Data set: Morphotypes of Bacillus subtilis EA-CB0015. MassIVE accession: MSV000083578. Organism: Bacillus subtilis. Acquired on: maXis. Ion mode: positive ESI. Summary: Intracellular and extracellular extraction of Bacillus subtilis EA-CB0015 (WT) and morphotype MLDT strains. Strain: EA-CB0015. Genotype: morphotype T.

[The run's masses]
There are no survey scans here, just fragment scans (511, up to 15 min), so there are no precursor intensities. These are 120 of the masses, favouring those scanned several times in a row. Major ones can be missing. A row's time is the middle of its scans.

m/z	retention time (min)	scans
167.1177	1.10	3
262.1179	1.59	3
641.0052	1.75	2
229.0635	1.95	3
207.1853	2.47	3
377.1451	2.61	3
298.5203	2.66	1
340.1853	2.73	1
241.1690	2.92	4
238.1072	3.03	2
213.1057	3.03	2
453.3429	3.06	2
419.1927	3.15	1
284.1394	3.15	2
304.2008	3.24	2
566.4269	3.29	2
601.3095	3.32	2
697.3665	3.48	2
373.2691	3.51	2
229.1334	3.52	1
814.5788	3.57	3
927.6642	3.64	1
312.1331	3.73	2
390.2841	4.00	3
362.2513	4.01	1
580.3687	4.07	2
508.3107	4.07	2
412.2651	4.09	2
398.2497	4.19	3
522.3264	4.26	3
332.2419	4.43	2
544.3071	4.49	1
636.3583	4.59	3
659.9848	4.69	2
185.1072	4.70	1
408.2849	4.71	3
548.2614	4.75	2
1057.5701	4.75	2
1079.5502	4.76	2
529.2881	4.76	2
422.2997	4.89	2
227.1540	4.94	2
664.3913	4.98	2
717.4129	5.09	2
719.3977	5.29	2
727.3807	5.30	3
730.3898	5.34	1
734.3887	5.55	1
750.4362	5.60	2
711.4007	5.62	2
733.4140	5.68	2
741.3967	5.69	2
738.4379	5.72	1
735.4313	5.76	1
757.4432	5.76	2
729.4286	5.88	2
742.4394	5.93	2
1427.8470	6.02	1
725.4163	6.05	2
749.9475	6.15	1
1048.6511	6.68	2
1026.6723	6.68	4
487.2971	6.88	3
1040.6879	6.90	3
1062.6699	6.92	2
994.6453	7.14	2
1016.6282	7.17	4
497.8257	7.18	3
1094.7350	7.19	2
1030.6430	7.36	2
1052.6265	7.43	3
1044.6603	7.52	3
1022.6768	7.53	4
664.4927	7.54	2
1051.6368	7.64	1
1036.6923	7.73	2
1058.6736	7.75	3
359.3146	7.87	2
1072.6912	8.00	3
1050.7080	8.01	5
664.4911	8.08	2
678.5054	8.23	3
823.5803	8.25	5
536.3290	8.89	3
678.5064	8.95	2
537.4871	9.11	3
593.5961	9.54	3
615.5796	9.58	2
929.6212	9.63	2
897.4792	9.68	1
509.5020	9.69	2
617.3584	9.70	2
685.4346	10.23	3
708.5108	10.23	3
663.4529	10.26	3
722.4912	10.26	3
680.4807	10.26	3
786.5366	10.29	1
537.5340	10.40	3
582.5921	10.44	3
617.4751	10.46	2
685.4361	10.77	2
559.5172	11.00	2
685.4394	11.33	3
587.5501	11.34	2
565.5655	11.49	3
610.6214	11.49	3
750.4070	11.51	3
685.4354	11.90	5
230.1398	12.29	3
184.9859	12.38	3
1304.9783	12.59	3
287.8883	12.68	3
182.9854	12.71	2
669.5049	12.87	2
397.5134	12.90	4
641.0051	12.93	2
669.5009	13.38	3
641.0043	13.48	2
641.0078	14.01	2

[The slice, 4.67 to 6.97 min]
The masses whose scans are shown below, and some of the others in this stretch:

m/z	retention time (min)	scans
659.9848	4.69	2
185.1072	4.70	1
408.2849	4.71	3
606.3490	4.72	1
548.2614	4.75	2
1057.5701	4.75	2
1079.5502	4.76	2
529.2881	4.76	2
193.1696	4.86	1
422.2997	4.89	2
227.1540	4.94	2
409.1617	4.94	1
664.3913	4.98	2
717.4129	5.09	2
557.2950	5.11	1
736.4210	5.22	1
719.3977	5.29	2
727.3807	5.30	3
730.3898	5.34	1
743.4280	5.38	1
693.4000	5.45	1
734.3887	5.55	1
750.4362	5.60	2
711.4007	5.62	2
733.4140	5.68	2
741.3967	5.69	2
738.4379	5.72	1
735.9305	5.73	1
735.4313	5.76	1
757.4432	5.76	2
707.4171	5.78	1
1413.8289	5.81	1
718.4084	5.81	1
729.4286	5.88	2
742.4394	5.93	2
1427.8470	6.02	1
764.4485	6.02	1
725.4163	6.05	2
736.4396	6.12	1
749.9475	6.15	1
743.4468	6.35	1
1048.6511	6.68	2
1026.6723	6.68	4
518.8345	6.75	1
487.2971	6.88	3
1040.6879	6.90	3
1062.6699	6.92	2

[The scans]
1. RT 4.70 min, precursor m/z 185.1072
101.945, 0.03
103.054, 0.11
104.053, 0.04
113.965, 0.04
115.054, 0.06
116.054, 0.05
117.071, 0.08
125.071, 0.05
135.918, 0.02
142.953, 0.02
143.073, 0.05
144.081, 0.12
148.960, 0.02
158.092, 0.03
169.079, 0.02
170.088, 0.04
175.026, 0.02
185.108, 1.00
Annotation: Ion formula C12H13N2+; adduct and structure open.
Fragment ions: 103.054: C8H7+; 115.054: C9H7+; 117.071: C9H9+; 144.081: C10H10N+; 185.108: C12H13N2+ precursor

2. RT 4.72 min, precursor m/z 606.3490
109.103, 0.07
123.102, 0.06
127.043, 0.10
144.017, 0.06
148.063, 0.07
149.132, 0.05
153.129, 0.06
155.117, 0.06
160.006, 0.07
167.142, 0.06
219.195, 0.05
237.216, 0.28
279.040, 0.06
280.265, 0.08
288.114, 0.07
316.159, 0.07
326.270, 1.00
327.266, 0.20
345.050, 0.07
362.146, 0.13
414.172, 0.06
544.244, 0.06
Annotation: Best ion formula, uncertain: C29H52NO12+.
Possible structures for C29H51NO12 [M+H]+ (probability): CC(C)C(CCCCCCCCCCCCC(=O)NCC(=O)O)OC1OC(COC(=O)CCC(=O)O)C(O)C(O)C1O (0.34); Ieodoglucomide C, CCC(CCCCCCCCCCCCC(=O)NC(C)C(=O)O)OC1OC(COC(=O)CCC(=O)O)C(O)C(O)C1O (0.17); not listed (0.49)
Fragment ions: 109.103: C8H13+; 149.132: C11H17+; 153.129: C10H17O+; 167.142: C11H19O+; 219.195: C12H27O3+; 280.265: C18H34NO+; 316.159: C11H26NO9+; 326.270: C19H36NO3+; 327.266: C23H35O+; 362.146: C15H24NO9+

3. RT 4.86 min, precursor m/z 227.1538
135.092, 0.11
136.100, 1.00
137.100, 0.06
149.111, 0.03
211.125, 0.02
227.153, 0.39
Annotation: Ion C15H19N2+, likely [M+H]+ of C15H18N2; structure open.
Possible structures for C15H18N2 [M+H]+ (probability): 2,3,5-trimethyl-6-(2-phenylethyl)pyrazine, Cc1nc(C)c(CCc2ccccc2)nc1C (0.35); not listed (0.65)
Fragment ions: 135.092: C8H11N2+; 227.153: C15H19N2+ precursor

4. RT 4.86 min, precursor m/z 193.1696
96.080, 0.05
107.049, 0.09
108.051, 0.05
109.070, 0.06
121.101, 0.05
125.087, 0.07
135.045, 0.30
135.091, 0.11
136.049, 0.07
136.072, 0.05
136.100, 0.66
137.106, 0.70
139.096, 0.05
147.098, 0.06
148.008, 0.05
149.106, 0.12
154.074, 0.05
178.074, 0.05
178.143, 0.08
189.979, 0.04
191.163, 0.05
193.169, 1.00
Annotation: Best ion formula, uncertain: C12H21N2+. The call may need more than this one scan.
Possible structures for C12H20N2 [M+H]+ (probability): Pyrazine, trimethyl(3-methylbutyl)-, Cc1nc(C)c(CCC(C)C)nc1C (0.31); 2,3,5-Trimethyl-6-(2-methylbutyl)pyrazine, CCC(C)Cc1nc(C)c(C)nc1C (0.10); not listed (0.59)
Fragment ions: 96.080: C6H10N+; 121.101: C9H13+; 135.091: C8H11N2+; 137.106: C8H13N2+

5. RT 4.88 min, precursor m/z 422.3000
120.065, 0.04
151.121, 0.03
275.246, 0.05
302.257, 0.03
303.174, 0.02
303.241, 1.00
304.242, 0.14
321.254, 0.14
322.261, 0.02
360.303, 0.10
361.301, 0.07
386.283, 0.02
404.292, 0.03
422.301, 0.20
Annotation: Ranked ion formulas (unconfirmed): C23H40N3O4+, score 0.74; C21H45NO5P+, score 0.14. The first would be C23H39N3O4 as [M+H]+. Under C23H40N3O4+: fragment formulas: 360.303 C22H38N3O+, 321.254 C19H33N2O2+.

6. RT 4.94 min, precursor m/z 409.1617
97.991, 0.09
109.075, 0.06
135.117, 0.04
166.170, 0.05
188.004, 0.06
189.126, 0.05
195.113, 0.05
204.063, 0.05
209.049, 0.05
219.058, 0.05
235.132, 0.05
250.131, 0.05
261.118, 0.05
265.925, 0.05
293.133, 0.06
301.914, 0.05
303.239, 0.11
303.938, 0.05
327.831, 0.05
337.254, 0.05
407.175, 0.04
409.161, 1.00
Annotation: Ion formula C22H26NaO6+; adduct and structure open. Another ion of the same compound would help confirm this.

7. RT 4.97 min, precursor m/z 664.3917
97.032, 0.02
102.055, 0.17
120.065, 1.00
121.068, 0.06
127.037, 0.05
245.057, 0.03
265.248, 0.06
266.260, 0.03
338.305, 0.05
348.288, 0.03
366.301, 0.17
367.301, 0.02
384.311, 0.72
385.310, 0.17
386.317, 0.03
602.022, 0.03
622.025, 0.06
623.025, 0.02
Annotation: Fragments with one fitting formula: 120.065 C4H10NO3+, 102.055 C4H8NO2+.

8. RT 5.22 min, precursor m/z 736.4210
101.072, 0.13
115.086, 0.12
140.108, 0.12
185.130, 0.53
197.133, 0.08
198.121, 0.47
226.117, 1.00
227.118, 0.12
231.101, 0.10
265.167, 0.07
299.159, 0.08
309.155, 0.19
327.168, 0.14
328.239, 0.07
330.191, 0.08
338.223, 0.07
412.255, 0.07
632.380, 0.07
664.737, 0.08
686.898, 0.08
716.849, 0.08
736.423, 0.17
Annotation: Fragments with one fitting formula: 115.086 C5H11N2O+, 101.072 C4H9N2O+.

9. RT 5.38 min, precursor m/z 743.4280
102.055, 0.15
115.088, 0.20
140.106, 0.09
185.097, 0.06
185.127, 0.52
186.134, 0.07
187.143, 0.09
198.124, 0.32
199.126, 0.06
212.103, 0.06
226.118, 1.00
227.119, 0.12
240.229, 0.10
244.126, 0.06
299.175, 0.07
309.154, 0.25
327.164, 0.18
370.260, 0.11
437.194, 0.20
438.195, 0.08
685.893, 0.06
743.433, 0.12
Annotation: Fragments with one fitting formula: 115.088 C5H11N2O+, 102.055 C4H8NO2+.

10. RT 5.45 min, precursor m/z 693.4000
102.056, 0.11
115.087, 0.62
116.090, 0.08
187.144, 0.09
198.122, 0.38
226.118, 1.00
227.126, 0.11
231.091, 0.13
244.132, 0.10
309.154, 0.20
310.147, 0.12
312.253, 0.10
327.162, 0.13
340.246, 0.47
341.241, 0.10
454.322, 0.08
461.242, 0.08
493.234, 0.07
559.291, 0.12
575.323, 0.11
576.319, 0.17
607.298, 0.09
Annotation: Fragments with one fitting formula: 115.087 C5H11N2O+, 102.056 C4H8NO2+.

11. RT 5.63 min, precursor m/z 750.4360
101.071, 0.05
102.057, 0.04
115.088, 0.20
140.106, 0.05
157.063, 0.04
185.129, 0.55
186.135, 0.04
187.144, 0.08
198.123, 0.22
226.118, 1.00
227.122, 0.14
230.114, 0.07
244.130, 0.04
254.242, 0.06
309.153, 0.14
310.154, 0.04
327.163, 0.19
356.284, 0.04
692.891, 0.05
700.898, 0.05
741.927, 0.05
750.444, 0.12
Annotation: Fragments with one fitting formula: 115.088 C5H11N2O+, 101.071 C4H9N2O+.

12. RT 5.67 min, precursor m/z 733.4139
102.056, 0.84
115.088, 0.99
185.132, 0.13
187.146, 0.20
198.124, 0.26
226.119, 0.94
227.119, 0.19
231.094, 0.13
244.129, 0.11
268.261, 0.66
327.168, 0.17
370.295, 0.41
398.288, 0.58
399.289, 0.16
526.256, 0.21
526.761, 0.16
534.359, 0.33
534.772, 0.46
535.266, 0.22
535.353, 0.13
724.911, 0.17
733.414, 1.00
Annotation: Fragments with one fitting formula: 115.088 C5H11N2O+, 102.056 C4H8NO2+.

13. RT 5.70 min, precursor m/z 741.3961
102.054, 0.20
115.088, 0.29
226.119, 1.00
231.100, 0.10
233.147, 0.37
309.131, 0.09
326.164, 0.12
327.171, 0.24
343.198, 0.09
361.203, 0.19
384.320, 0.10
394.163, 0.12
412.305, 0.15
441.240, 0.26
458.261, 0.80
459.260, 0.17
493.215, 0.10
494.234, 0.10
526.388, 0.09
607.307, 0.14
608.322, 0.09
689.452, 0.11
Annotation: Fragments with one fitting formula: 115.088 C5H11N2O+, 102.054 C4H8NO2+.

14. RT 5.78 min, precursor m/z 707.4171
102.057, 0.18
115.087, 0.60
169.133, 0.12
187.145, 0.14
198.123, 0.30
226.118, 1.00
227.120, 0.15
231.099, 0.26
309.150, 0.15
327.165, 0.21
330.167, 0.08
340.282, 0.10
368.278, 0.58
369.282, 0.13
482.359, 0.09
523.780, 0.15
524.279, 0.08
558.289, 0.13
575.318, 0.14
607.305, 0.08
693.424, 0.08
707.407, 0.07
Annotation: Fragments with one fitting formula: 115.087 C5H11N2O+, 102.057 C4H8NO2+.

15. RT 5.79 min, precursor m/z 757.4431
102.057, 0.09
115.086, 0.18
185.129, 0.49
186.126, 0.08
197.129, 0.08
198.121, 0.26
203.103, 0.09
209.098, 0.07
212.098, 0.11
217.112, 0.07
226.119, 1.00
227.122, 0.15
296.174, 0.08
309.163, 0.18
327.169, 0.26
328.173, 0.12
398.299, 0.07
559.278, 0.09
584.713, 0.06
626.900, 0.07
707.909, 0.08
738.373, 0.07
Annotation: Fragments with one fitting formula: 115.086 C5H11N2O+, 102.057 C4H8NO2+.

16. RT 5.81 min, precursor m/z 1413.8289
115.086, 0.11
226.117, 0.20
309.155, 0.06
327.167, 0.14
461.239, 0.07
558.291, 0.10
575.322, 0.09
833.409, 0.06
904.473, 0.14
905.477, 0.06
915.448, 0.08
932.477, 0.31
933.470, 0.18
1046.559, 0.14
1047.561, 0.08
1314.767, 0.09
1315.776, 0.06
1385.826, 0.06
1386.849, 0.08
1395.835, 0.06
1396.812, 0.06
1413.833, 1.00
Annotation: Neutral losses: NH3 to 1396.812. Fragments with one fitting formula: 115.086 C5H11N2O+.

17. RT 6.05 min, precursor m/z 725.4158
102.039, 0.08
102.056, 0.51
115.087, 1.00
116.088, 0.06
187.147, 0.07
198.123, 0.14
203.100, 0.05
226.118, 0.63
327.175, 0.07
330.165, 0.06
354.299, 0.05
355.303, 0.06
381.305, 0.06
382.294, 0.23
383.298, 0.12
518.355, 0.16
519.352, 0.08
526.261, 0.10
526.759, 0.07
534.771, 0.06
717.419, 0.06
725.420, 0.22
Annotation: Fragments with one fitting formula: 115.087 C5H11N2O+, 102.056 C4H8NO2+.

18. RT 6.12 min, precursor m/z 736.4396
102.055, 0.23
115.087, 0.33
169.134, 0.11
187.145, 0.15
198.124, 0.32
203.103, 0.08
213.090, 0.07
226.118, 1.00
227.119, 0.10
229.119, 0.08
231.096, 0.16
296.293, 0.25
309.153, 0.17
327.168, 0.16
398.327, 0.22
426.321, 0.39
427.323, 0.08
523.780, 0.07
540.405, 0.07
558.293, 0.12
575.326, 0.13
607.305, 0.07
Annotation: Fragments with one fitting formula: 115.087 C5H11N2O+, 102.055 C4H8NO2+.

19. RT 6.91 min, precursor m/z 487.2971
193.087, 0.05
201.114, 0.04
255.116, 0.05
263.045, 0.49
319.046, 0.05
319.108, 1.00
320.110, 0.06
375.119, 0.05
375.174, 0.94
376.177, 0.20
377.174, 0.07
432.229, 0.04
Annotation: [M+H]+ of C29H43O4P; best candidate, uncertain: CC(C)(C)c1cc2c(c(C(C)(C)C)c1)OP(=O)(O)Oc1c(cc(C(C)(C)C)cc1C(C)(C)C)C2.
Possible structures for C29H43O4P [M+H]+ (probability): CC(C)(C)c1cc2c(c(C(C)(C)C)c1)OP(=O)(O)Oc1c(cc(C(C)(C)C)cc1C(C)(C)C)C2 (0.57); not listed (0.43)
Fragment ions: 263.045: C13H12O4P+; 319.108: C17H20O4P+; 375.174: C21H28O4P+

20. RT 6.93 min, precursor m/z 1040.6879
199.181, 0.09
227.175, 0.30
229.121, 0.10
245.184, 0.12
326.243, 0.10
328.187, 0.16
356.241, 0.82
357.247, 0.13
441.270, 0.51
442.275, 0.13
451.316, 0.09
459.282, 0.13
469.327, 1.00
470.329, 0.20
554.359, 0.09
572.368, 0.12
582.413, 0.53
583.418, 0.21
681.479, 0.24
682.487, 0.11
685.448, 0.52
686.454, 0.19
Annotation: Tentatively CC(C)CCCCCCCCC(O)CC(=O)NC(CCC(=O)O)C(=O)NC(CC(C)C)C(=O)NC(CC(C)C)C(=O)NC(C(=O)NC(CC(=O)O)C(=O)NC(CC(C)C)C(=O)NC(CC(C)C)C(=O)O)C(C)C or a related isomer (C52H93N7O14, [M+H]+). Likely class: Carboxylic acids and derivatives.
Possible structures for C52H93N7O14 [M+H]+ (probability): CC(C)CCCCCCCCC(O)CC(=O)NC(CCC(=O)O)C(=O)NC(CC(C)C)C(=O)NC(CC(C)C)C(=O)NC(C(=O)NC(CC(=O)O)C(=O)NC(CC(C)C)C(=O)NC(CC(C)C)C(=O)O)C(C)C (0.10); Gageostatin A, CCC(C)CCCCCCCC(O)CC(=O)NC(CCC(=O)O)C(=O)NC(CC(C)C)C(=O)NC(CC(C)C)C(=O)NC(C(=O)NC(CC(=O)O)C(=O)NC(CC(C)C)C(=O)NC(CC(C)C)C(=O)O)C(C)C (0.08); CCCCCCCCCCCC(O)CC(=O)NC(CCC(=O)O)C(=O)NC(CC(C)C)C(=O)NC(CC(C)C)C(=O)NC(C(=O)NC(CC(=O)O)C(=O)NC(CC(C)C)C(=O)NC(CC(C)C)C(=O)O)C(C)C (0.07); not listed (0.75)
Fragment ions: 199.181: C11H23N2O+

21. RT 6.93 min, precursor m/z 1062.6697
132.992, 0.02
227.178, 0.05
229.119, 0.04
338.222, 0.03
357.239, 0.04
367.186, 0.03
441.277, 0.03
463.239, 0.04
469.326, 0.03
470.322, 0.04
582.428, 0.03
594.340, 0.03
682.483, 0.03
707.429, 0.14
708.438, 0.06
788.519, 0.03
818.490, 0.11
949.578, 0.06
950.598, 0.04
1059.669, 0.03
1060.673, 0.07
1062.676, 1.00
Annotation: Appears at about the same time as scan 20, and the two masses fit one molecule, C52H93N7O14, as [M+H]+ there and [M+Na]+ here. So this ion is probably C52H93N7NaO14+.

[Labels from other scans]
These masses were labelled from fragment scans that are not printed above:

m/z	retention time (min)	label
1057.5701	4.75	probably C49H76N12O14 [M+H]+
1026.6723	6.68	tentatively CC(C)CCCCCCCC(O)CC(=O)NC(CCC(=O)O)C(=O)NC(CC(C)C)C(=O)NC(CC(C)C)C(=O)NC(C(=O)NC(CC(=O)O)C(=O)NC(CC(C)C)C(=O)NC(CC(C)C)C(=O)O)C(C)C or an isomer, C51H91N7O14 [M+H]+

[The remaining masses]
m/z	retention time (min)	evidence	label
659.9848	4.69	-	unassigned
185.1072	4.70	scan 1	C12H13N2+
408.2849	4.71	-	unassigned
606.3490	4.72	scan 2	tentatively C29H52NO12+
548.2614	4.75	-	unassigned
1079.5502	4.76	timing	probably [M+Na]+ of the molecule that gives 1057.5701 (C49H76N12O14)
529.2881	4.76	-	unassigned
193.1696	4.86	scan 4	tentatively C12H21N2+
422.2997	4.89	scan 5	unassigned
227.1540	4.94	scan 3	probably C15H18N2 [M+H]+
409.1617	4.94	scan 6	probably C22H26NaO6+
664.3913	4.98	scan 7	unassigned
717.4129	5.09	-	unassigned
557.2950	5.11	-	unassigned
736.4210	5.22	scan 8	unassigned
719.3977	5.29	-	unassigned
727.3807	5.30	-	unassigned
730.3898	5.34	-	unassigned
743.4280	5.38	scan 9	unassigned
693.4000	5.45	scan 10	unassigned
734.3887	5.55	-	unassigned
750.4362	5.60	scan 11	unassigned
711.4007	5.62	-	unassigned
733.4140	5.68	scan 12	unassigned
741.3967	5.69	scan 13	unassigned
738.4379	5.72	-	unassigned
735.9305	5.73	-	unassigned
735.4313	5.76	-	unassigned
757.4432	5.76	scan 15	unassigned
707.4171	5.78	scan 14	unassigned
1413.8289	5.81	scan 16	unassigned
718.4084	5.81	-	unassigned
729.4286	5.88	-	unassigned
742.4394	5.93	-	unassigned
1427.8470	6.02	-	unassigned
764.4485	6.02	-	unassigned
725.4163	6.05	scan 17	unassigned
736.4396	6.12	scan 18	unassigned
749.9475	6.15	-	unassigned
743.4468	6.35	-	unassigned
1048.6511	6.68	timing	probably [M+Na]+ of the molecule that gives 1026.6723 (C51H91N7O14)
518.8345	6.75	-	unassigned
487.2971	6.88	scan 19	tentatively CC(C)(C)c1cc2c(c(C(C)(C)C)c1)OP(=O)(O)Oc1c(cc(C(C)(C)C)cc1C(C)(C)C)C2, C29H43O4P [M+H]+, usually a lab contaminant
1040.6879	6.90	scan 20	tentatively CC(C)CCCCCCCCC(O)CC(=O)NC(CCC(=O)O)C(=O)NC(CC(C)C)C(=O)NC(CC(C)C)C(=O)NC(C(=O)NC(CC(=O)O)C(=O)NC(CC(C)C)C(=O)NC(CC(C)C)C(=O)O)C(C)C or an isomer, C52H93N7O14 [M+H]+
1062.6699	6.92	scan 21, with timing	probably [M+Na]+ of the molecule that gives 1040.6879 (C52H93N7O14)

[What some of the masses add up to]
- At 4.75 min, 2 masses probably come from one molecule, C49H76N12O14: 1057.5701 [M+H]+ and 1079.5502 [M+Na]+.
- At 6.68 min, 2 masses probably come from one molecule, tentatively CC(C)CCCCCCCC(O)CC(=O)NC(CCC(=O)O)C(=O)NC(CC(C)C)C(=O)NC(CC(C)C)C(=O)NC(C(=O)NC(CC(=O)O)C(=O)NC(CC(C)C)C(=O)NC(CC(C)C)C(=O)O)C(C)C or an isomer (C51H91N7O14): 1026.6723 [M+H]+ and 1048.6511 [M+Na]+.
- At 6.90 min, 2 masses probably come from one molecule, tentatively CC(C)CCCCCCCCC(O)CC(=O)NC(CCC(=O)O)C(=O)NC(CC(C)C)C(=O)NC(CC(C)C)C(=O)NC(C(=O)NC(CC(=O)O)C(=O)NC(CC(C)C)C(=O)NC(CC(C)C)C(=O)O)C(C)C or an isomer (C52H93N7O14): 1040.6879 [M+H]+ and 1062.6699 [M+Na]+.